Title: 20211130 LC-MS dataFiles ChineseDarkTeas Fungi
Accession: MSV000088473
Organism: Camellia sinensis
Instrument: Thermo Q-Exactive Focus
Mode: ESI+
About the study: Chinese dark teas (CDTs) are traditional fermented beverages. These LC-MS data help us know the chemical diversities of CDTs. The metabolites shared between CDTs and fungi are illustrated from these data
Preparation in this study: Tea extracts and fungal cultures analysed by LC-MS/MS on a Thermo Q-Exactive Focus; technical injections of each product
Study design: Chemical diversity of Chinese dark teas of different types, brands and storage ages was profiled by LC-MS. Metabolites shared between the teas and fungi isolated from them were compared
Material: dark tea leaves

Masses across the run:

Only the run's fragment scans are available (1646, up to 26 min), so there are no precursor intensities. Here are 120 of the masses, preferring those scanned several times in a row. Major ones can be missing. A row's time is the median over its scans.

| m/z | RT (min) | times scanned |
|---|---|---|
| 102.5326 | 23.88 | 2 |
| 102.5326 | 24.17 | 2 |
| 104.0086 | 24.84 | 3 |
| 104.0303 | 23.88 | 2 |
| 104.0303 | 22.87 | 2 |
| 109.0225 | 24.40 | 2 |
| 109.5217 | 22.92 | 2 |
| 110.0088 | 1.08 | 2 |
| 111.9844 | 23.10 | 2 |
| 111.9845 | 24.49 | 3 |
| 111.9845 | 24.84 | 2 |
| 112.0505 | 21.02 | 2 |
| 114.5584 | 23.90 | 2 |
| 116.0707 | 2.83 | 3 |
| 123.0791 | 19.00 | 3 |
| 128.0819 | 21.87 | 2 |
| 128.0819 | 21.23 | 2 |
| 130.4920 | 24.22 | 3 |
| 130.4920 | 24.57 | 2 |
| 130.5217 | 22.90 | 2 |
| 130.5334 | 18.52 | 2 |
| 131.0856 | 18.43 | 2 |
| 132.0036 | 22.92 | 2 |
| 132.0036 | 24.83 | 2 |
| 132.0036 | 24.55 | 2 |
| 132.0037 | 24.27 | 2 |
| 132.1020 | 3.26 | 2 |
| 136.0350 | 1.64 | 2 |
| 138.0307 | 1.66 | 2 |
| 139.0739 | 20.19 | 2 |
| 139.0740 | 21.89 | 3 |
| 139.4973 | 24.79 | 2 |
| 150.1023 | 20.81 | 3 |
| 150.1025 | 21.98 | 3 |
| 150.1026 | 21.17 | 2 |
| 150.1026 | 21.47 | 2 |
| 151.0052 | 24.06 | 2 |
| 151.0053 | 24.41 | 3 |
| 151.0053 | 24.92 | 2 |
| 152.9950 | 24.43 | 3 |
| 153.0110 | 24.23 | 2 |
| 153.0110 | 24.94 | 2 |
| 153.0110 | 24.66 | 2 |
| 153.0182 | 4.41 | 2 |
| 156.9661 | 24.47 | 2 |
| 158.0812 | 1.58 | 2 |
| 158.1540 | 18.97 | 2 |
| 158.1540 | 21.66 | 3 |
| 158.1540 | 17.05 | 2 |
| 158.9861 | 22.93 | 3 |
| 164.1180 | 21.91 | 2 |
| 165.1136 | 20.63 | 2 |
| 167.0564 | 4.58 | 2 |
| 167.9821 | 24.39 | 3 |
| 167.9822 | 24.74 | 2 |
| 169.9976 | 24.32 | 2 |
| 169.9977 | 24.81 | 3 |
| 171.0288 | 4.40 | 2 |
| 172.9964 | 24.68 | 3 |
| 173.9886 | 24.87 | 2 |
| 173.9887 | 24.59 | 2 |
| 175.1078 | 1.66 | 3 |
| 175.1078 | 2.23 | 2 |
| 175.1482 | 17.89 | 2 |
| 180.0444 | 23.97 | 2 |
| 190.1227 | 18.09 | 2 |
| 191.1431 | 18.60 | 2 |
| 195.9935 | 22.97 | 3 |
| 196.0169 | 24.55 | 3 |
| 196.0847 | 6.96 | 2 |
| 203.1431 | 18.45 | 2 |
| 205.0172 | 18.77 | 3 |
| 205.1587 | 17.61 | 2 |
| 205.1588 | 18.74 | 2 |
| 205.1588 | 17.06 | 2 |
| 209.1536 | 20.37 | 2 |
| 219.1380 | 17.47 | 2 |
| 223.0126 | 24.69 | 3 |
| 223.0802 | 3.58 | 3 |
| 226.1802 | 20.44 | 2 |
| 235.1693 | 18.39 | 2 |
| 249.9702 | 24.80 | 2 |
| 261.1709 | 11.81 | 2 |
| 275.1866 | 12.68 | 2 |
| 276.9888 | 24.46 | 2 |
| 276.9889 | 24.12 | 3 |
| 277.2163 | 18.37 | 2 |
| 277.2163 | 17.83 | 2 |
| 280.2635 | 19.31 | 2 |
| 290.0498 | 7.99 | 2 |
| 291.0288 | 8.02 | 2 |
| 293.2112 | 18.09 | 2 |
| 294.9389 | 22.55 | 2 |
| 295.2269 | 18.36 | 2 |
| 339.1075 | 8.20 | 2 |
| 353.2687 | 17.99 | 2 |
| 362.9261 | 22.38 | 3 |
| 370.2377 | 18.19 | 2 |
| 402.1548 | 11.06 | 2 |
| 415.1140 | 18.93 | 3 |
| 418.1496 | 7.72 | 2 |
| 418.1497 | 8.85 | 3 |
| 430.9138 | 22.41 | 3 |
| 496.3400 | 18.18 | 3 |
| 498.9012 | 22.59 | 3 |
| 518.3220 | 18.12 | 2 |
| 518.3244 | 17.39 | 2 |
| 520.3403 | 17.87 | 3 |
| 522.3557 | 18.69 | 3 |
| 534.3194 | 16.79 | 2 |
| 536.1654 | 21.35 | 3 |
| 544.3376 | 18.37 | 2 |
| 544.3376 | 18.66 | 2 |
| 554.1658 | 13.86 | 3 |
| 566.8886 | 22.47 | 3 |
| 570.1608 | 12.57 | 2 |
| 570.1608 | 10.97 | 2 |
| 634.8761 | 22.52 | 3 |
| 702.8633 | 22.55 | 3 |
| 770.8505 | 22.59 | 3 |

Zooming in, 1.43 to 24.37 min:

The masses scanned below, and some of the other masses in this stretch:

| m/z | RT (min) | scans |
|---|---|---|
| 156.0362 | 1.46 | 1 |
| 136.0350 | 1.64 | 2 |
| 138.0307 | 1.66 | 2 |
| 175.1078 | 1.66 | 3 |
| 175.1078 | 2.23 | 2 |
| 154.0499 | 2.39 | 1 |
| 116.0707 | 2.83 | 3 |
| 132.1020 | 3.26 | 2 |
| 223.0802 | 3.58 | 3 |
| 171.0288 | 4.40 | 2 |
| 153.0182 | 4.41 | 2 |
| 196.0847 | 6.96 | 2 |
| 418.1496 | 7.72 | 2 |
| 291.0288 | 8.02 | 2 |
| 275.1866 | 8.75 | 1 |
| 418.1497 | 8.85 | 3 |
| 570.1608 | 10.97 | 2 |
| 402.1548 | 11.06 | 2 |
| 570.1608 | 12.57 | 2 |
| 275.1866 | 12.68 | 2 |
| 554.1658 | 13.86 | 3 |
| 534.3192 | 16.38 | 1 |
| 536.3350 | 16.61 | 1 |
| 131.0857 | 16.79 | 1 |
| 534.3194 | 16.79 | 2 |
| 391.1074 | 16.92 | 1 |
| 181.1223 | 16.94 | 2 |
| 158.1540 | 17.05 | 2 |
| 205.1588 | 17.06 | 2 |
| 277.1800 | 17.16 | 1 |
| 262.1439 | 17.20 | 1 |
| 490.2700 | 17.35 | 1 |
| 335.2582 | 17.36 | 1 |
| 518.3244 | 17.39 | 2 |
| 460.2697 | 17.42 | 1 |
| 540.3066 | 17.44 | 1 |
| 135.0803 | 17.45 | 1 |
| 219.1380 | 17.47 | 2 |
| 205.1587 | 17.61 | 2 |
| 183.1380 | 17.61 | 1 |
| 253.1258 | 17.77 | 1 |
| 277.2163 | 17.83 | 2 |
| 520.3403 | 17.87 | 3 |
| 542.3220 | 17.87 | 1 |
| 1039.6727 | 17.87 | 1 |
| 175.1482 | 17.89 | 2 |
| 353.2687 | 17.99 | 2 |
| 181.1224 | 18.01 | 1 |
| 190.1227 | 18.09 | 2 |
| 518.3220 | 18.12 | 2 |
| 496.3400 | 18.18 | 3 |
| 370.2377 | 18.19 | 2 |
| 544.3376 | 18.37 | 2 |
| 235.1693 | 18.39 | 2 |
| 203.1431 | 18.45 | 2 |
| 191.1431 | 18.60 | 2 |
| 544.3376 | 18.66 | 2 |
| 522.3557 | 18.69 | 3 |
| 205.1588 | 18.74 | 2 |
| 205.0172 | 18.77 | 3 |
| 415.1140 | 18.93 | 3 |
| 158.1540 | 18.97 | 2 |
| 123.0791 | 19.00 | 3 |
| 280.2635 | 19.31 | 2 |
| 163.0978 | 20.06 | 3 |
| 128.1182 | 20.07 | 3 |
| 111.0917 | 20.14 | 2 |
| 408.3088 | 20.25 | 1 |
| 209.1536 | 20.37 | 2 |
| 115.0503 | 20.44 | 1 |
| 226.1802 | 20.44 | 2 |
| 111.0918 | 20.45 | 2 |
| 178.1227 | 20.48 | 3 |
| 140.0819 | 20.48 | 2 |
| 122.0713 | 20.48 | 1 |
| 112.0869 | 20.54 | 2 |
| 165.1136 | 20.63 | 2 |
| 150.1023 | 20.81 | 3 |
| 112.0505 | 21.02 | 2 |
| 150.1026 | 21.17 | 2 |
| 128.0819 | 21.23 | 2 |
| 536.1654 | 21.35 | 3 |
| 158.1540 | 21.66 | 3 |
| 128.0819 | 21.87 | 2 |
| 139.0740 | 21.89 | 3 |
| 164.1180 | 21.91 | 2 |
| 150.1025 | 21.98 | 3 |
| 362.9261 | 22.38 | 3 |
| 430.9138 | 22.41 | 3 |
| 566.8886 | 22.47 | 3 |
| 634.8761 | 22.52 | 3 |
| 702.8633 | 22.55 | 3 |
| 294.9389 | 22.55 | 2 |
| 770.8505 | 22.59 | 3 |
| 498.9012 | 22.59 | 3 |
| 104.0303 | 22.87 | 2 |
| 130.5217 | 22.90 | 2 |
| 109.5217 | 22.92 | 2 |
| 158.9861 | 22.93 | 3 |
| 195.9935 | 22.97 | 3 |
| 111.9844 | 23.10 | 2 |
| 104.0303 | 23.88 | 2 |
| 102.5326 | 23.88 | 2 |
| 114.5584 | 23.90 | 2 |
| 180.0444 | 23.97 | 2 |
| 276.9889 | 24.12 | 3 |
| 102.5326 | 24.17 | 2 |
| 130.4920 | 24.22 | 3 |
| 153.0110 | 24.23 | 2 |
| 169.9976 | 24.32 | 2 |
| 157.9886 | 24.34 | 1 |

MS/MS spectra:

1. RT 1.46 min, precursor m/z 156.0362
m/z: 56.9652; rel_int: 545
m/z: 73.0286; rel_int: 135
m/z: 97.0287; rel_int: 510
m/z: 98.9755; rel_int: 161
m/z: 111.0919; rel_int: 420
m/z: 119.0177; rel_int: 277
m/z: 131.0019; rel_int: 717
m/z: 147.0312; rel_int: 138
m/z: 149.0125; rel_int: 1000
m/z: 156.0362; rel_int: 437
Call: No formula scored well. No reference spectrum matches.

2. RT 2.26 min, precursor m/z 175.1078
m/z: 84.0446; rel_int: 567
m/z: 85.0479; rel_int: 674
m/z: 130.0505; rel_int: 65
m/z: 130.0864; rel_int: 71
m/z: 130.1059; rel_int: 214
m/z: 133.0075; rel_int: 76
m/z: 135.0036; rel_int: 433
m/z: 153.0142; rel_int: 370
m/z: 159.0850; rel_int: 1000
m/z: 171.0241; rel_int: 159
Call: Composition C7H15N2O3+; not identified further. Some main peaks are unassigned, so the spectrum may be mixed.

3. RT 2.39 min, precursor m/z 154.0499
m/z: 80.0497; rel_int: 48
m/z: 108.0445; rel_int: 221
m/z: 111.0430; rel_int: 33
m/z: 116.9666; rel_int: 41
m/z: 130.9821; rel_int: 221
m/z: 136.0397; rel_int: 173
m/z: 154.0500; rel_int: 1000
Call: Likely formula C7H7NO3 ([M+H]+, ion C7H8NO3+). Confidence 1.00. Class: Benzene and substituted derivatives.
Ranked candidates for C7H7NO3 [M+H]+:
- 0.21 5-Aminosalicylic acid, Nc1ccc(O)c(C(=O)O)c1
- 0.05 3-amino-4-hydroxybenzoic acid, Nc1cc(C(=O)O)ccc1O
- 0.05 4-hydroxy-3-hydroxyiminocyclohexa-1,5-diene-1-carbaldehyde, O=CC1=CC(=NO)C(O)C=C1
- 0.69 something else
Fragment ions:
- 80.0497: C5H6N+ loss of C2H2O3
- 108.0445: C6H6NO+ loss of CH2O2
- 136.0397: C7H6NO2+ loss of H2O
- 154.0500: precursor

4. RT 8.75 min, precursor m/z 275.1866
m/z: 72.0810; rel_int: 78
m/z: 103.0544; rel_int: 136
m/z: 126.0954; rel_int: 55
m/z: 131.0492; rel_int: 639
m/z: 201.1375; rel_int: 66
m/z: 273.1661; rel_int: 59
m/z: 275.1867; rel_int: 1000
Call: Likely formula C15H22N4O ([M+H]+, ion C15H23N4O+). Confidence 0.86. Class: Cinnamic acids and derivatives. This scan alone may not settle the call.
Ranked candidates for C15H22N4O [M+H]+:
- 0.17 CNC(=N)NCCCCNC(=O)C=Cc1ccccc1 (in silico)
- 0.83 something else
Fragment ions:
- 72.0810: C4H10N+
- 103.0544: C8H7+
- 131.0492: C9H7O+
- 275.1867: precursor

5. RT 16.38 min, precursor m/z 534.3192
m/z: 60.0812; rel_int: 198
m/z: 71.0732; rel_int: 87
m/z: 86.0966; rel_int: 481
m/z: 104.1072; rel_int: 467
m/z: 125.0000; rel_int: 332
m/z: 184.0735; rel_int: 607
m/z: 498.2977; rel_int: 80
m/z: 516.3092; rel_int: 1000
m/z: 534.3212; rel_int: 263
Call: Likely the lipid PC 18:2 (C26H48NO8P, [M+H]+). Confidence 0.76.
Fragment ions:
- 60.0812: C3H10N+
- 86.0966: C5H12N+
- 104.1072: C5H14NO+
- 125.0000: C2H6O4P+
- 184.0735: C5H15NO4P+
- 498.2977: C26H45NO6P+ loss of 2 H2O
- 516.3092: C26H47NO7P+ loss of H2O
- 534.3212: precursor

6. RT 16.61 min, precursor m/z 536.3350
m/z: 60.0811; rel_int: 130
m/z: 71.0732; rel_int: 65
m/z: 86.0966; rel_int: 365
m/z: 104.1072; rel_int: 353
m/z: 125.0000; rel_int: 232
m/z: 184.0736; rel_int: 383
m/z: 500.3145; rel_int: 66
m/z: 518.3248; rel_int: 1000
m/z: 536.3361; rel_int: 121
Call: A weak lead: LPC 18:2;O, C26H50NO8P, [M+H]+. Confidence 0.91.
Fragment ions:
- 60.0811: C3H10N+
- 86.0966: C5H12N+
- 104.1072: C5H14NO+
- 125.0000: C2H6O4P+
- 184.0736: C5H15NO4P+
- 500.3145: C26H47NO6P+ loss of 2 H2O
- 518.3248: C26H49NO7P+ loss of H2O
- 536.3361: precursor

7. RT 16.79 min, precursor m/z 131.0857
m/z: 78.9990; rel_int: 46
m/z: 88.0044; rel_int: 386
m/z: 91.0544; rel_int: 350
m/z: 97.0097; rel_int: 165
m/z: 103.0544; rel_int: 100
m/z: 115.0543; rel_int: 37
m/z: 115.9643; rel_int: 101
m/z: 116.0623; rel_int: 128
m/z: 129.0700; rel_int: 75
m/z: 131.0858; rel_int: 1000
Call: Ion formula probably C10H11+.

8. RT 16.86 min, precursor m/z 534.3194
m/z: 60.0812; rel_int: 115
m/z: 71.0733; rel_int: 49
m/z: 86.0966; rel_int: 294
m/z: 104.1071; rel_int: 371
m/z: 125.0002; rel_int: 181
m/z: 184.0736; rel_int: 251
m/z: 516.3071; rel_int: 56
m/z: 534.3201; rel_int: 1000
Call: Likely the lipid PC 18:2 (C26H48NO8P, [M+H]+). Confidence 0.75.
Fragment ions:
- 60.0812: C3H10N+
- 86.0966: C5H12N+
- 104.1071: C5H14NO+
- 125.0002: C2H6O4P+
- 184.0736: C5H15NO4P+
- 534.3201: precursor

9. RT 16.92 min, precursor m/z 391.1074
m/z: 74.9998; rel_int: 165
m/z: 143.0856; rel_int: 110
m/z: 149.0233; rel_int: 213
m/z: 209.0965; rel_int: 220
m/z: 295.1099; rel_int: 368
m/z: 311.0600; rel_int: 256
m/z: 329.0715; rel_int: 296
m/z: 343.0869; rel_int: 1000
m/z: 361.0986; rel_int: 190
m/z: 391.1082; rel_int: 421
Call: Formula candidates: C16H25O7P2+ 0.79. The first would be C16H24O7P2 as [M+H]+. Assuming C16H25O7P2+: assigned ions: 343.0869 C15H21O5P2+, 329.0715 C14H19O5P2+, 311.0600 C14H17O4P2+, 295.1099 C15H20O4P+, 209.0965 C15H13O+, 149.0233 C8H5O3+, 143.0856 C11H11+. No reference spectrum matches.

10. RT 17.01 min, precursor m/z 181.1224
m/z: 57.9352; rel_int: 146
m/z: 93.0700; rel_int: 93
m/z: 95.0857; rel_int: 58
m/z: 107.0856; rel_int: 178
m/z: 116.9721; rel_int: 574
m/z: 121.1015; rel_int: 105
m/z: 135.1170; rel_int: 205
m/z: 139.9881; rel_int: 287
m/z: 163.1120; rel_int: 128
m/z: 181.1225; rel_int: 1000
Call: [M+H]+ of C11H16O2, probably Dihydroactinidiolide, CC1(C)CCCC2(C)OC(=O)C=C12.

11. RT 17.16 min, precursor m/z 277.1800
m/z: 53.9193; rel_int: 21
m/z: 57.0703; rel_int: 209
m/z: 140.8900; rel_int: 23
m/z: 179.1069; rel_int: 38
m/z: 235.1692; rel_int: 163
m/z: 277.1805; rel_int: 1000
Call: Likely formula C17H24O3 ([M+H]+, ion C17H25O3+). Confidence 0.85.
Fragment ions:
- 57.0703: C4H9+
- 179.1069: C11H15O2+ loss of C6H10O
- 235.1692: C15H23O2+ loss of C2H2O
- 277.1805: precursor

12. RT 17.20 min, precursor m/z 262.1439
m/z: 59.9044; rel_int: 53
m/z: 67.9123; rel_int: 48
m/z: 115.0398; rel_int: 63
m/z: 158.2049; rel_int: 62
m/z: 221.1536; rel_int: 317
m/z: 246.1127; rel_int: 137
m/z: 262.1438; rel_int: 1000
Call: Ion formula probably C15H20NO3+. This scan alone may not settle the call.

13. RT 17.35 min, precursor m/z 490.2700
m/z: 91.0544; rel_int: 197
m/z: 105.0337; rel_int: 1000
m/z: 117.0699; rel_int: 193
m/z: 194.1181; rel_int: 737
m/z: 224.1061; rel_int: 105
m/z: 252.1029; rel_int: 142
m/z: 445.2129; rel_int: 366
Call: Ion formula probably C29H36N3O4+. Confidence 0.80.
Fragment ions:
- 91.0544: C7H7+
- 105.0337: C7H5O+
- 117.0699: C9H9+
- 194.1181: C11H16NO2+
- 252.1029: C16H14NO2+
- 445.2129: C27H29N2O4+ loss of C2H7N

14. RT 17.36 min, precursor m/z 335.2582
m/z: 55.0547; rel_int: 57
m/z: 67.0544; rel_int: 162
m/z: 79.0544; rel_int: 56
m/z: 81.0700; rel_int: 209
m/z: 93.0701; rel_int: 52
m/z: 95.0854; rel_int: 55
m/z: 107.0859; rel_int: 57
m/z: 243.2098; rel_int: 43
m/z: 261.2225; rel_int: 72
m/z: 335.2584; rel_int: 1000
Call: A weak lead: MG 18:3, C21H36O4, [M+H-H2O]+. Confidence 0.60.
Fragment ions:
- 55.0547: C4H7+
- 67.0544: C5H7+
- 79.0544: C6H7+
- 81.0700: C6H9+
- 93.0701: C7H9+
- 95.0854: C7H11+
- 107.0859: C8H11+
- 261.2225: C18H29O+ loss of C3H6O2
- 335.2584: precursor

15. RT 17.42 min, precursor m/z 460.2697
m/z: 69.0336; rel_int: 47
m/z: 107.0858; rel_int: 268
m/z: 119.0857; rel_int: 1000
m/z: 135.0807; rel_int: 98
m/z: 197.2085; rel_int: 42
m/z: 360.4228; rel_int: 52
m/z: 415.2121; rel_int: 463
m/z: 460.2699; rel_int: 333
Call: Ion formula probably C26H38NO6+. This scan alone may not settle the call. Confidence 0.73.
Fragment ions:
- 69.0336: C4H5O+
- 107.0858: C8H11+
- 119.0857: C9H11+
- 135.0807: C9H11O+
- 415.2121: C24H31O6+ loss of C2H7N
- 460.2699: precursor

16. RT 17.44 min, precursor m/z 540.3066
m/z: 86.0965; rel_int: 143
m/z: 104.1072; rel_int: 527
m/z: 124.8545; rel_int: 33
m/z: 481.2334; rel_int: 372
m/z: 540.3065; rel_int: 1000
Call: Likely formula C26H48NO7P ([M+Na]+, ion C26H48NNaO7P+). Confidence 0.98. Class: Glycerophospholipids.
Fragment ions:
- 86.0965: C5H12N+
- 104.1072: C5H14NO+
- 481.2334: C23H39NaO7P+ loss of C3H9N
- 540.3065: precursor

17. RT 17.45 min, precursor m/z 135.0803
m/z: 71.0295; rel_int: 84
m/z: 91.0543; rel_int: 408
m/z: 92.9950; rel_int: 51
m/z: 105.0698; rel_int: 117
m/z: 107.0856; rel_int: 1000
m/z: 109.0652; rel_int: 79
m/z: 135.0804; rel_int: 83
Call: Likely formula C9H10O ([M+H]+, ion C9H11O+). Confidence 0.87. Class: Benzene and substituted derivatives.
Ranked candidates for C9H10O [M+H]+:
- 0.15 3,4-Dimethylbenzaldehyde, Cc1ccc(C=O)cc1C
- 0.07 2,4-Dimethylbenzaldehyde, Cc1ccc(C=O)c(C)c1
- 0.04 3,5-Dimethylbenzaldehyde, Cc1cc(C)cc(C=O)c1
- 0.74 something else
Fragment ions:
- 91.0543: C7H7+ loss of C2H4O
- 105.0698: C8H9+ loss of CH2O
- 107.0856: C8H11+ loss of CO
- 109.0652: C7H9O+ loss of C2H2
- 135.0804: precursor

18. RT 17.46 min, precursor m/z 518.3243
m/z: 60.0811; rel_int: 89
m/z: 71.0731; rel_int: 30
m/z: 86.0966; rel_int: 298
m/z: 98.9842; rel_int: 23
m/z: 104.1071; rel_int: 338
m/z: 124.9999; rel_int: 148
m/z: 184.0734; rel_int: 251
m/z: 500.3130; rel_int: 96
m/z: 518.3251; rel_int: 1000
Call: Appears at about the same time as scan 16, and the two masses fit one molecule, C26H48NO7P, as [M+Na]+ there and [M+H]+ here. Lipid: LPC 18:3 (C26H48NO7P, [M+H]+). The chain is known only by its carbons and double bonds.
Fragment ions:
- 60.0811: C3H10N+
- 86.0966: C5H12N+
- 98.9842: H4O4P+
- 104.1071: C5H14NO+
- 124.9999: C2H6O4P+
- 184.0734: C5H15NO4P+
- 500.3130: C26H47NO6P+ loss of H2O
- 518.3251: precursor

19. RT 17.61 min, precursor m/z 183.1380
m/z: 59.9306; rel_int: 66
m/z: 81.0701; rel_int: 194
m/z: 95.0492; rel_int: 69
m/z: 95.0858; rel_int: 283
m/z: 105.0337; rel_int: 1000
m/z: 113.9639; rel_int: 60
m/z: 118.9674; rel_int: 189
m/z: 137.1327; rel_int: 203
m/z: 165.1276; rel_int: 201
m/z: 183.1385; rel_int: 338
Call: Ion formula probably C11H19O2+.

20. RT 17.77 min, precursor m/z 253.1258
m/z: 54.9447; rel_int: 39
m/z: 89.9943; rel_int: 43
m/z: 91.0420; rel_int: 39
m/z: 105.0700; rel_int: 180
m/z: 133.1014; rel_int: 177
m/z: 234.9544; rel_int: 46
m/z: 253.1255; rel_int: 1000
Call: Likely formula C14H20O2S ([M+H]+, ion C14H21O2S+). This scan alone may not settle the call. Confidence 0.85.
Fragment ions:
- 105.0700: C8H9+
- 133.1014: C10H13+
- 253.1255: precursor

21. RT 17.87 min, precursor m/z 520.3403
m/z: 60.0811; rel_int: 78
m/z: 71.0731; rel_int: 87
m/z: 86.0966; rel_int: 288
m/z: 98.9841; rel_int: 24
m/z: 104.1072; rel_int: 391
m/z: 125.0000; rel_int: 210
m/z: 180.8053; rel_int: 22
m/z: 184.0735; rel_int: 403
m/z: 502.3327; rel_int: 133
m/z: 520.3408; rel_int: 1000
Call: LPC 18:2, C26H50NO7P, [M+H]+; lysophosphatidylcholine by its class-specific fragments.
Fragment ions:
- 60.0811: C3H10N+
- 86.0966: C5H12N+
- 98.9841: H4O4P+
- 104.1072: C5H14NO+
- 125.0000: C2H6O4P+
- 184.0735: C5H15NO4P+
- 520.3408: precursor

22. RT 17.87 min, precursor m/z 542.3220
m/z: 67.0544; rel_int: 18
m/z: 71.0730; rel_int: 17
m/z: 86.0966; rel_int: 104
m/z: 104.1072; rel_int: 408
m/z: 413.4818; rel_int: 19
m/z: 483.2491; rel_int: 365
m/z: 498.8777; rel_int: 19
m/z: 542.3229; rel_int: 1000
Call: Comes out with scan 21, and the two masses fit one molecule, C26H50NO7P, as [M+H]+ there and [M+Na]+ here. The ion is then C26H50NNaO7P+.
Fragment ions:
- 67.0544: C5H7+
- 86.0966: C5H12N+
- 104.1072: C5H14NO+
- 483.2491: C23H41NaO7P+ loss of C3H9N
- 542.3229: precursor

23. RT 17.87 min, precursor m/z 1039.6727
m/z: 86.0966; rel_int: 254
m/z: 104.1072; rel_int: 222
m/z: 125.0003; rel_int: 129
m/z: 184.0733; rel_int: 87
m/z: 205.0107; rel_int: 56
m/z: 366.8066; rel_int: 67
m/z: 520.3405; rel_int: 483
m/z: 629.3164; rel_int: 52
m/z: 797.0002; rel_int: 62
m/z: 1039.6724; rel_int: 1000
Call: Appears at about the same time as scan 21, and together they fit one molecule, C26H50NO7P, as [M+H]+ there and [2M+H]+ here. So this ion is probably C52H101N2O14P2+.
Fragment ions:
- 86.0966: C5H12N+
- 104.1072: C5H14NO+
- 125.0003: C2H6O4P+
- 184.0733: C5H15NO4P+
- 205.0107: C3H10O8P+
- 1039.6724: precursor

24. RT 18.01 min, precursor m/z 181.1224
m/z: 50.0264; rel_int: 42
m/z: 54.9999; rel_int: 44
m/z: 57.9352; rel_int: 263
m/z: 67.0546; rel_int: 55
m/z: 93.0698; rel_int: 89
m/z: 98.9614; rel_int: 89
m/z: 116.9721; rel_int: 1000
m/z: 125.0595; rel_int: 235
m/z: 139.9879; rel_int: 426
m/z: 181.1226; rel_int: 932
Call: Composition C11H17O2+; not identified further. This scan alone may not settle the call. Some main peaks are unassigned, so the spectrum may be mixed.

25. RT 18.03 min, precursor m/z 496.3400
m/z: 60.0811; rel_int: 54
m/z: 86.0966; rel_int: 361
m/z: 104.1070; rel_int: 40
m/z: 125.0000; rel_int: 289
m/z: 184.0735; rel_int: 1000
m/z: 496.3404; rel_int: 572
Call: Lipid: LPC 16:0 (C24H50NO7P, [M+H]+). Branching and the place of the chain on the backbone are not determined.
Fragment ions:
- 60.0811: C3H10N+
- 86.0966: C5H12N+
- 104.1070: C5H14NO+
- 125.0000: C2H6O4P+
- 184.0735: C5H15NO4P+
- 496.3404: precursor

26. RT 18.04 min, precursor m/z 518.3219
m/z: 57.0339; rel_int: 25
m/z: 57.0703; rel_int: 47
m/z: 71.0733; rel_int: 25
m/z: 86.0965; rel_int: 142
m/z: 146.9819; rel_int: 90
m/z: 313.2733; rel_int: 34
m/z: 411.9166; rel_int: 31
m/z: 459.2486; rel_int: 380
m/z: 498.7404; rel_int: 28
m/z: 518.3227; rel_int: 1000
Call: Appears at about the same time as scan 25, and together they fit one molecule, C24H50NO7P, as [M+H]+ there and [M+Na]+ here. A weak lead: LPC 16:0, C24H50NO7P, [M+Na]+. Confidence 0.69.
Fragment ions:
- 57.0339: C3H5O+
- 57.0703: C4H9+
- 86.0965: C5H12N+
- 146.9819: C2H5NaO4P+
- 313.2733: C19H37O3+
- 459.2486: C21H41NaO7P+ loss of C3H9N
- 518.3227: precursor

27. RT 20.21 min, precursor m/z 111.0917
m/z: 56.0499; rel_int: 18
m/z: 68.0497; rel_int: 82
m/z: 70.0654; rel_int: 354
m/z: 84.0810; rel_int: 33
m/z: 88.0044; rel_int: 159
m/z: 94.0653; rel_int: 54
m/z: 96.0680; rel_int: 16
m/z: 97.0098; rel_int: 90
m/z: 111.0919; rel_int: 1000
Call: Composition C6H11N2+; not identified further. Confidence 1.00.
Fragment ions:
- 56.0499: C3H6N+ loss of C3H5N
- 68.0497: C4H6N+ loss of C2H5N
- 70.0654: C4H8N+ loss of C2H3N
- 84.0810: C5H10N+ loss of HCN
- 94.0653: C6H8N+ loss of NH3
- 111.0919: precursor

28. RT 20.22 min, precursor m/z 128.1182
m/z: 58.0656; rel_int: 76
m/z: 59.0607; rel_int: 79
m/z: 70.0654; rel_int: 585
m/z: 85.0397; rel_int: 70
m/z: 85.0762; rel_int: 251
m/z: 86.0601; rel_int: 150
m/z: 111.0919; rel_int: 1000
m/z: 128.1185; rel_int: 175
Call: Likely formula C6H13N3 ([M+H]+, ion C6H14N3+). Confidence 0.91.
Ranked candidates for C6H13N3 [M+H]+:
- 0.23 2-(2-methyl-4,5-dihydroimidazol-1-yl)ethanamine, CC1=NCCN1CCN
- 0.06 (2-methyl-1,4,5,6-tetrahydropyrimidin-6-yl)methanamine, CC1=NCCC(CN)N1
- 0.04 2,6-dimethyl-1,4,5,6-tetrahydropyrimidin-4-amine, CC1=NC(N)CC(C)N1
- 0.67 something else
Fragment ions:
- 58.0656: C3H8N+ loss of C3H6N2
- 59.0607: C2H7N2+ loss of C4H7N
- 70.0654: C4H8N+ loss of C2H6N2
- 85.0762: C4H9N2+ loss of C2H5N
- 111.0919: C6H11N2+ loss of NH3
- 128.1185: precursor

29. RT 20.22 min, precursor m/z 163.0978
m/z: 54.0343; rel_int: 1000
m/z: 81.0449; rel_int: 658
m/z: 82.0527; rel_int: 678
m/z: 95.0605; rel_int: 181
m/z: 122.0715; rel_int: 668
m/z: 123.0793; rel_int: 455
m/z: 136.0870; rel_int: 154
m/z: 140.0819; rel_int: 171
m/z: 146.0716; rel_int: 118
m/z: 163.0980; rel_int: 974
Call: Composition C8H11N4+; not identified further. Confidence 1.00.
Fragment ions:
- 54.0343: C3H4N+
- 81.0449: C4H5N2+ loss of C4H6N2
- 95.0605: C5H7N2+ loss of C3H4N2
- 122.0715: C6H8N3+ loss of C2H3N
- 123.0793: C6H9N3+•
- 136.0870: C7H10N3+ loss of HCN
- 146.0716: C8H8N3+ loss of NH3
- 163.0980: precursor

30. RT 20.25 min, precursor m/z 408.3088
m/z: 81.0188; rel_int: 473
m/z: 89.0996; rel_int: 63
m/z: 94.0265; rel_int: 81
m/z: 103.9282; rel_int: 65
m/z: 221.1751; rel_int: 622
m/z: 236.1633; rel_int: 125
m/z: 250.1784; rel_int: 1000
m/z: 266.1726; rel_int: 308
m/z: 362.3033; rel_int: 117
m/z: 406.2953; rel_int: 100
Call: Mass differences fit CH2O2 to 362.3033. Formula candidates: C22H43NNaO4+ 0.11. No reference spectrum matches.

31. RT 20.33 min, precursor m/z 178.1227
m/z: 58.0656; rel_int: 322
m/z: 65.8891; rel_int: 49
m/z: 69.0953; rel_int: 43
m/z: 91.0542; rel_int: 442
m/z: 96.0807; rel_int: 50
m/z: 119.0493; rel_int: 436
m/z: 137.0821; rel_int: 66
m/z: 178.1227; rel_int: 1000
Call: Composition C11H16NO+; not identified further. Confidence 1.00.
Ranked candidates for C11H16NO [M]+:
- 0.45 trimethyl(phenacyl)azanium, C[N+](C)(C)CC(=O)c1ccccc1
- 0.07 (4-formylphenyl)methyl-trimethylazanium, C[N+](C)(C)Cc1ccc(C=O)cc1
- 0.04 trimethyl-(2-oxo-1-phenylethyl)azanium, C[N+](C)(C)C(C=O)c1ccccc1
- 0.44 something else
Fragment ions:
- 58.0656: C3H8N+
- 91.0542: C7H7+ loss of C4H9NO
- 96.0807: C6H10N+ loss of C5H6O
- 119.0493: C8H7O+ loss of C3H9N
- 178.1227: precursor

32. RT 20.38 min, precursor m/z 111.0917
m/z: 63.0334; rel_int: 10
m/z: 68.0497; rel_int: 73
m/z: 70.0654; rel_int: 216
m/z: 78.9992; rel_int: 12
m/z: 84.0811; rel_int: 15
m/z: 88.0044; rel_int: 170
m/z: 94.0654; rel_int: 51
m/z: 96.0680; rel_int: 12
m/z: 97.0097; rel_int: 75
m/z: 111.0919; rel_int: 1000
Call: Composition C6H11N2+; not identified further. Confidence 1.00.
Fragment ions:
- 68.0497: C4H6N+ loss of C2H5N
- 70.0654: C4H8N+ loss of C2H3N
- 84.0811: C5H10N+ loss of HCN
- 94.0654: C6H8N+ loss of NH3
- 111.0919: precursor

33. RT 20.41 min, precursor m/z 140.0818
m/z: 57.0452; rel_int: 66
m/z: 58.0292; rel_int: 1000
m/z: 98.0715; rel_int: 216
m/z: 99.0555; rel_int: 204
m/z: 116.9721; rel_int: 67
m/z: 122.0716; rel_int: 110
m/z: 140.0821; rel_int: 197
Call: Composition C6H10N3O+; not identified further. Confidence 1.00.
Fragment ions:
- 57.0452: C2H5N2+ loss of C4H5NO
- 58.0292: C2H4NO+ loss of C4H6N2
- 98.0715: C4H8N3+ loss of C2H2O
- 99.0555: C4H7N2O+ loss of C2H3N
- 122.0716: C6H8N3+ loss of H2O
- 140.0821: precursor

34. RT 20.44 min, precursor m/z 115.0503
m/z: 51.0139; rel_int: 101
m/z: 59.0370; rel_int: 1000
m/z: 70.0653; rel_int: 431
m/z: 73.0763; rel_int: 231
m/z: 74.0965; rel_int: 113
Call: Composition C4H7N2O2+; not identified further. Confidence 0.95.

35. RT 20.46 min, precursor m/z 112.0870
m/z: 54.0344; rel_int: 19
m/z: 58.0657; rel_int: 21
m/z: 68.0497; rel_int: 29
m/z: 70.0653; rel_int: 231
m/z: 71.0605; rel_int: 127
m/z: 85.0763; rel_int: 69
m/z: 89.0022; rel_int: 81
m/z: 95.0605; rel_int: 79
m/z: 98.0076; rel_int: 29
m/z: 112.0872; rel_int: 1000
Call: Composition C5H10N3+; not identified further. Confidence 1.00. Class: Azoles.
Fragment ions:
- 54.0344: C3H4N+ loss of C2H6N2
- 58.0657: C3H8N+ loss of C2H2N2
- 68.0497: C4H6N+ loss of CH4N2
- 70.0653: C4H8N+ loss of CH2N2
- 71.0605: C3H7N2+ loss of C2H3N
- 85.0763: C4H9N2+ loss of HCN
- 95.0605: C5H7N2+ loss of NH3
- 112.0872: precursor

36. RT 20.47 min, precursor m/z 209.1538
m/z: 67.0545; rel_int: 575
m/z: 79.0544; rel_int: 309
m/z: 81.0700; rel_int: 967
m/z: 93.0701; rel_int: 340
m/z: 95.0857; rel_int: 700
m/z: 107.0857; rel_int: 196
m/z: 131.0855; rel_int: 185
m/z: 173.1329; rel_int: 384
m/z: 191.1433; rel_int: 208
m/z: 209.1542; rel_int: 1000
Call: Composition C13H21O2+; not identified further. Confidence 1.00.
Fragment ions:
- 67.0545: C5H7+
- 79.0544: C6H7+
- 81.0700: C6H9+
- 93.0701: C7H9+
- 95.0857: C7H11+
- 107.0857: C8H11+
- 131.0855: C10H11+
- 173.1329: C13H17+ loss of 2 H2O
- 191.1433: C13H19O+ loss of H2O
- 209.1542: precursor

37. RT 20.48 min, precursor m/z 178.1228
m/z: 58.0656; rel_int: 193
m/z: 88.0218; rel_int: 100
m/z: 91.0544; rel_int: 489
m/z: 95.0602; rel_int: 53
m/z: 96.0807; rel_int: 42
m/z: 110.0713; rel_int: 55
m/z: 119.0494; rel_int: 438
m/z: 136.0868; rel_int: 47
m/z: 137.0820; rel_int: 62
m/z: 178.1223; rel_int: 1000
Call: Composition C11H16NO+; not identified further. Confidence 1.00.
Ranked candidates for C11H16NO [M]+:
- 0.45 trimethyl(phenacyl)azanium, C[N+](C)(C)CC(=O)c1ccccc1
- 0.07 (4-formylphenyl)methyl-trimethylazanium, C[N+](C)(C)Cc1ccc(C=O)cc1
- 0.04 trimethyl-(2-oxo-1-phenylethyl)azanium, C[N+](C)(C)C(C=O)c1ccccc1
- 0.44 something else
Fragment ions:
- 58.0656: C3H8N+
- 91.0544: C7H7+ loss of C4H9NO
- 96.0807: C6H10N+ loss of C5H6O
- 119.0494: C8H7O+ loss of C3H9N
- 178.1223: precursor

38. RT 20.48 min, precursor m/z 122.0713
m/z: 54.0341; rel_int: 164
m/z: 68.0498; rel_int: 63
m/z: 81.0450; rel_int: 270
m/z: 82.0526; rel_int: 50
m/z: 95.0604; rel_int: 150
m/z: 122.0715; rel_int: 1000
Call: Composition C6H8N3+; not identified further. Confidence 1.00.
Fragment ions:
- 54.0341: C3H4N+ loss of C3H4N2
- 68.0498: C4H6N+ loss of C2H2N2
- 81.0450: C4H5N2+ loss of C2H3N
- 95.0604: C5H7N2+ loss of HCN
- 122.0715: precursor

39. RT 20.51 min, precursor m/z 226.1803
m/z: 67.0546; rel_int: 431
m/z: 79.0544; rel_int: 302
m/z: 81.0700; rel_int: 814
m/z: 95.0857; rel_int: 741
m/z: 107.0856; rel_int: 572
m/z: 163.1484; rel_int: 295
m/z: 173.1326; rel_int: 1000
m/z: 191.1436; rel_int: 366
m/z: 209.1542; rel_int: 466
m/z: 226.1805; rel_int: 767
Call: Composition C13H24NO2+; not identified further. Confidence 1.00.
Fragment ions:
- 67.0546: C5H7+
- 79.0544: C6H7+
- 81.0700: C6H9+
- 95.0857: C7H11+
- 107.0856: C8H11+
- 163.1484: C12H19+ loss of CH5NO2
- 173.1326: C13H17+ loss of 2 H2O + NH3
- 191.1436: C13H19O+ loss of H2O + NH3
- 209.1542: C13H21O2+ loss of NH3
- 226.1805: precursor

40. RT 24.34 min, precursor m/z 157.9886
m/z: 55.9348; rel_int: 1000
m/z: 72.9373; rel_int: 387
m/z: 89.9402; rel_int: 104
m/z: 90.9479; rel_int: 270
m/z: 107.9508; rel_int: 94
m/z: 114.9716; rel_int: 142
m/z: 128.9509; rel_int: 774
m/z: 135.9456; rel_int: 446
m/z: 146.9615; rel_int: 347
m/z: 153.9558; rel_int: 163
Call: Likely inorganic or metal-containing ion. Confidence 0.80.

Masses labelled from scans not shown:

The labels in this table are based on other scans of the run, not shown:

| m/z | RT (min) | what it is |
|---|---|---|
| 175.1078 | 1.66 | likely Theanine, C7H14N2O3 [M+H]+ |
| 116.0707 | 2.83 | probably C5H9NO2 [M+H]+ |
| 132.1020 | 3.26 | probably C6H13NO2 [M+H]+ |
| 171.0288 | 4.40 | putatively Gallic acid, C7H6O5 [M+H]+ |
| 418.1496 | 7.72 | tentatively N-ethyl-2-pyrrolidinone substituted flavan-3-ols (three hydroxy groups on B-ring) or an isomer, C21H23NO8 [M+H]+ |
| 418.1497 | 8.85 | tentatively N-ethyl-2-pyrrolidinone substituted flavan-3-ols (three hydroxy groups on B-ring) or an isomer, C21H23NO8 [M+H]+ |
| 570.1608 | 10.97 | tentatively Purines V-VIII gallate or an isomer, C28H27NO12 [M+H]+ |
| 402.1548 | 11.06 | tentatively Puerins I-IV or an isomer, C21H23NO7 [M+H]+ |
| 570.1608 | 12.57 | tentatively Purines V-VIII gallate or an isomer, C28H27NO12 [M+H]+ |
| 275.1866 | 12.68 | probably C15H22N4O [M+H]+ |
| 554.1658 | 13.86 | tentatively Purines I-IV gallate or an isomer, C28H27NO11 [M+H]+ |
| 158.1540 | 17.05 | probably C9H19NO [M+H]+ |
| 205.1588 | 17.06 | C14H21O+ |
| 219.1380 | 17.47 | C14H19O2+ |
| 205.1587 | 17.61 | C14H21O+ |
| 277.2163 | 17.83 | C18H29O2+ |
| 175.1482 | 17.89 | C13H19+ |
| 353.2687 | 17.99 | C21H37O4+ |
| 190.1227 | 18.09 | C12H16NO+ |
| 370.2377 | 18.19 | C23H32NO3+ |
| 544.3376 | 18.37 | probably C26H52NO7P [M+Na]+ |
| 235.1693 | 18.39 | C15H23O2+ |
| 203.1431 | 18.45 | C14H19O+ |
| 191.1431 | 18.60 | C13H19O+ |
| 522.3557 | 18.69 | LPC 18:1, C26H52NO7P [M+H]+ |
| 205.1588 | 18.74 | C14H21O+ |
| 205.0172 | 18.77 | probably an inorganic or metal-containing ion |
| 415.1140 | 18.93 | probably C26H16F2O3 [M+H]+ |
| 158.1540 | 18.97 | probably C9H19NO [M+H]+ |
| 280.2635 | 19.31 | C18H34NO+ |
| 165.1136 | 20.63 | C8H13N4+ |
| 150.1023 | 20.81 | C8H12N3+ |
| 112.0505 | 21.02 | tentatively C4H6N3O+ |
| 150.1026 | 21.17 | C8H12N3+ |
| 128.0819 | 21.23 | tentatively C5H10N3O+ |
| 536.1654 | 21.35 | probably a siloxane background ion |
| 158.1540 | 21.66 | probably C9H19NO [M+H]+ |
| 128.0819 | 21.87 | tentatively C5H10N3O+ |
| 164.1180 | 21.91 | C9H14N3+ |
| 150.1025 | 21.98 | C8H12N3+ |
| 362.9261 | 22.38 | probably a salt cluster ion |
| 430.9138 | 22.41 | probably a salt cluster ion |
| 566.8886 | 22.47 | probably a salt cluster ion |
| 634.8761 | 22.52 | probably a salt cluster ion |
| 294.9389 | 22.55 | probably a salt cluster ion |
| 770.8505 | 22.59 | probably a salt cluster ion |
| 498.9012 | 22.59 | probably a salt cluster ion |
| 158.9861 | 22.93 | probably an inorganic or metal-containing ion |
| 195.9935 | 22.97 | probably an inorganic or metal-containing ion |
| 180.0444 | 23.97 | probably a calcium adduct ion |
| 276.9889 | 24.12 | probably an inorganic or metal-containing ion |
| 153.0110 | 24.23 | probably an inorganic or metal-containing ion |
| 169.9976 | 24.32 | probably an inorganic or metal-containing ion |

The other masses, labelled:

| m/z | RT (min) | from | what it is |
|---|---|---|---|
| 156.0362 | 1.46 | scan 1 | unknown |
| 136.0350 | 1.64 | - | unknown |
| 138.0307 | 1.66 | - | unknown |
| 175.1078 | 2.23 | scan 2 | probably C7H15N2O3+ (the spectrum may be mixed) |
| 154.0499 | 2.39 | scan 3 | probably C7H7NO3 [M+H]+ |
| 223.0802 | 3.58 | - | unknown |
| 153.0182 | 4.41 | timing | probably [M+H-H2O]+ of the molecule that gives 171.0288 (putatively Gallic acid) |
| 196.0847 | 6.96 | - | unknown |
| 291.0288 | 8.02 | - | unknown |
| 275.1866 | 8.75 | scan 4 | probably C15H22N4O [M+H]+ |
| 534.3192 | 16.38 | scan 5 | likely PC 18:2, C26H48NO8P [M+H]+ |
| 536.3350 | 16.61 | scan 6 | tentatively LPC 18:2;O, C26H50NO8P [M+H]+ |
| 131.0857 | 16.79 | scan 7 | tentatively C10H11+ |
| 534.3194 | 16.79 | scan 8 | likely PC 18:2, C26H48NO8P [M+H]+ |
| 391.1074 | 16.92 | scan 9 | unknown |
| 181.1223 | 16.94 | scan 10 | likely Dihydroactinidiolide, C11H16O2 [M+H]+ |
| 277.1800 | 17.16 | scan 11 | probably C17H24O3 [M+H]+ |
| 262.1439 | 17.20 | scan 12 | tentatively C15H20NO3+ |
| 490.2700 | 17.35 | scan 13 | tentatively C29H36N3O4+ |
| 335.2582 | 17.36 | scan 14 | tentatively MG 18:3, C21H36O4 [M+H-H2O]+ |
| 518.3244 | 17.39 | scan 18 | LPC 18:3, C26H48NO7P [M+H]+ |
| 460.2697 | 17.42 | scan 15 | tentatively C26H38NO6+ |
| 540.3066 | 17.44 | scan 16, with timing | probably [M+Na]+ of the molecule that gives 518.3244 (LPC 18:3) |
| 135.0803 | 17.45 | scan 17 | probably C9H10O [M+H]+ |
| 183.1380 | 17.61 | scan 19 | tentatively C11H19O2+ |
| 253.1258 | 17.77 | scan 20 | probably C14H20O2S [M+H]+ |
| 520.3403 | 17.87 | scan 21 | LPC 18:2, C26H50NO7P [M+H]+ |
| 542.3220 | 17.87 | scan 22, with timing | probably [M+Na]+ of the molecule that gives 520.3403 (LPC 18:2) |
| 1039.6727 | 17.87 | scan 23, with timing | probably [2M+H]+ of the molecule that gives 520.3403 (LPC 18:2) |
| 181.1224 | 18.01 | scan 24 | probably C11H17O2+ (the spectrum may be mixed) |
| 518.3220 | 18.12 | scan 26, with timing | probably [M+Na]+ of the molecule that gives 496.3400 (LPC 16:0) |
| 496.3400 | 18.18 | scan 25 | LPC 16:0, C24H50NO7P [M+H]+ |
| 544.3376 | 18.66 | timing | probably [M+Na]+ of the molecule that gives 522.3557 (LPC 18:1) |
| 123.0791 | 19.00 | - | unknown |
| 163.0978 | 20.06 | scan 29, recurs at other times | C8H11N4+ (perhaps background, or a peak's tail) |
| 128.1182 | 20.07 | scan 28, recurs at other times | probably C6H13N3 [M+H]+ (perhaps background, or a peak's tail) |
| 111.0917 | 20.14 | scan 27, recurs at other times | C6H11N2+ (perhaps background, or a peak's tail) |
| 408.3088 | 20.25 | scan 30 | unknown |
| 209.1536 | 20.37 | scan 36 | C13H21O2+ |
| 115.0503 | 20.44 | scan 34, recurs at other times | C4H7N2O2+ (perhaps background, or a peak's tail) |
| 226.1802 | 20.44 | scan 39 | C13H24NO2+ |
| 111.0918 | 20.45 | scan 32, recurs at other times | C6H11N2+ (perhaps background, or a peak's tail) |
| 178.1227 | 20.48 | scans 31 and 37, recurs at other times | C11H16NO+ (perhaps background, or a peak's tail) |
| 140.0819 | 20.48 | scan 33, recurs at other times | C6H10N3O+ (perhaps background, or a peak's tail) |
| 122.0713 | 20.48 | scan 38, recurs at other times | C6H8N3+ (perhaps background, or a peak's tail) |
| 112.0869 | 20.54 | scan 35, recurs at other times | C5H10N3+ (perhaps background, or a peak's tail) |
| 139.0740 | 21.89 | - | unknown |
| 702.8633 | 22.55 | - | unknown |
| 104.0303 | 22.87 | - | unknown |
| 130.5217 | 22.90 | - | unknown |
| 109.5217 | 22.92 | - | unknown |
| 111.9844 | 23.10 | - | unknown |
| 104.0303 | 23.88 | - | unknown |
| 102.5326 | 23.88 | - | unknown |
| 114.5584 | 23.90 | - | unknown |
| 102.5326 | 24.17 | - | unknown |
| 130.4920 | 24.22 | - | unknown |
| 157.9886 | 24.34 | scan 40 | probably an inorganic or metal-containing ion |

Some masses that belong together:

- At 4.40 min, 2 masses probably come from one molecule, putatively Gallic acid (C7H6O5): 171.0288 [M+H]+ and 153.0182 [M+H-H2O]+.
- At 17.39 min, 2 masses probably come from one molecule, LPC 18:3 (C26H48NO7P): 518.3244 [M+H]+ and 540.3066 [M+Na]+.
- At 17.87 min, 3 masses probably come from one molecule, LPC 18:2 (C26H50NO7P): 520.3403 [M+H]+, 542.3220 [M+Na]+ and 1039.6727 [2M+H]+.
- At 18.18 min, 2 masses probably come from one molecule, LPC 16:0 (C24H50NO7P): 496.3400 [M+H]+ and 518.3220 [M+Na]+.
- At 18.69 min, 2 masses probably come from one molecule, LPC 18:1 (C26H52NO7P): 522.3557 [M+H]+ and 544.3376 [M+Na]+.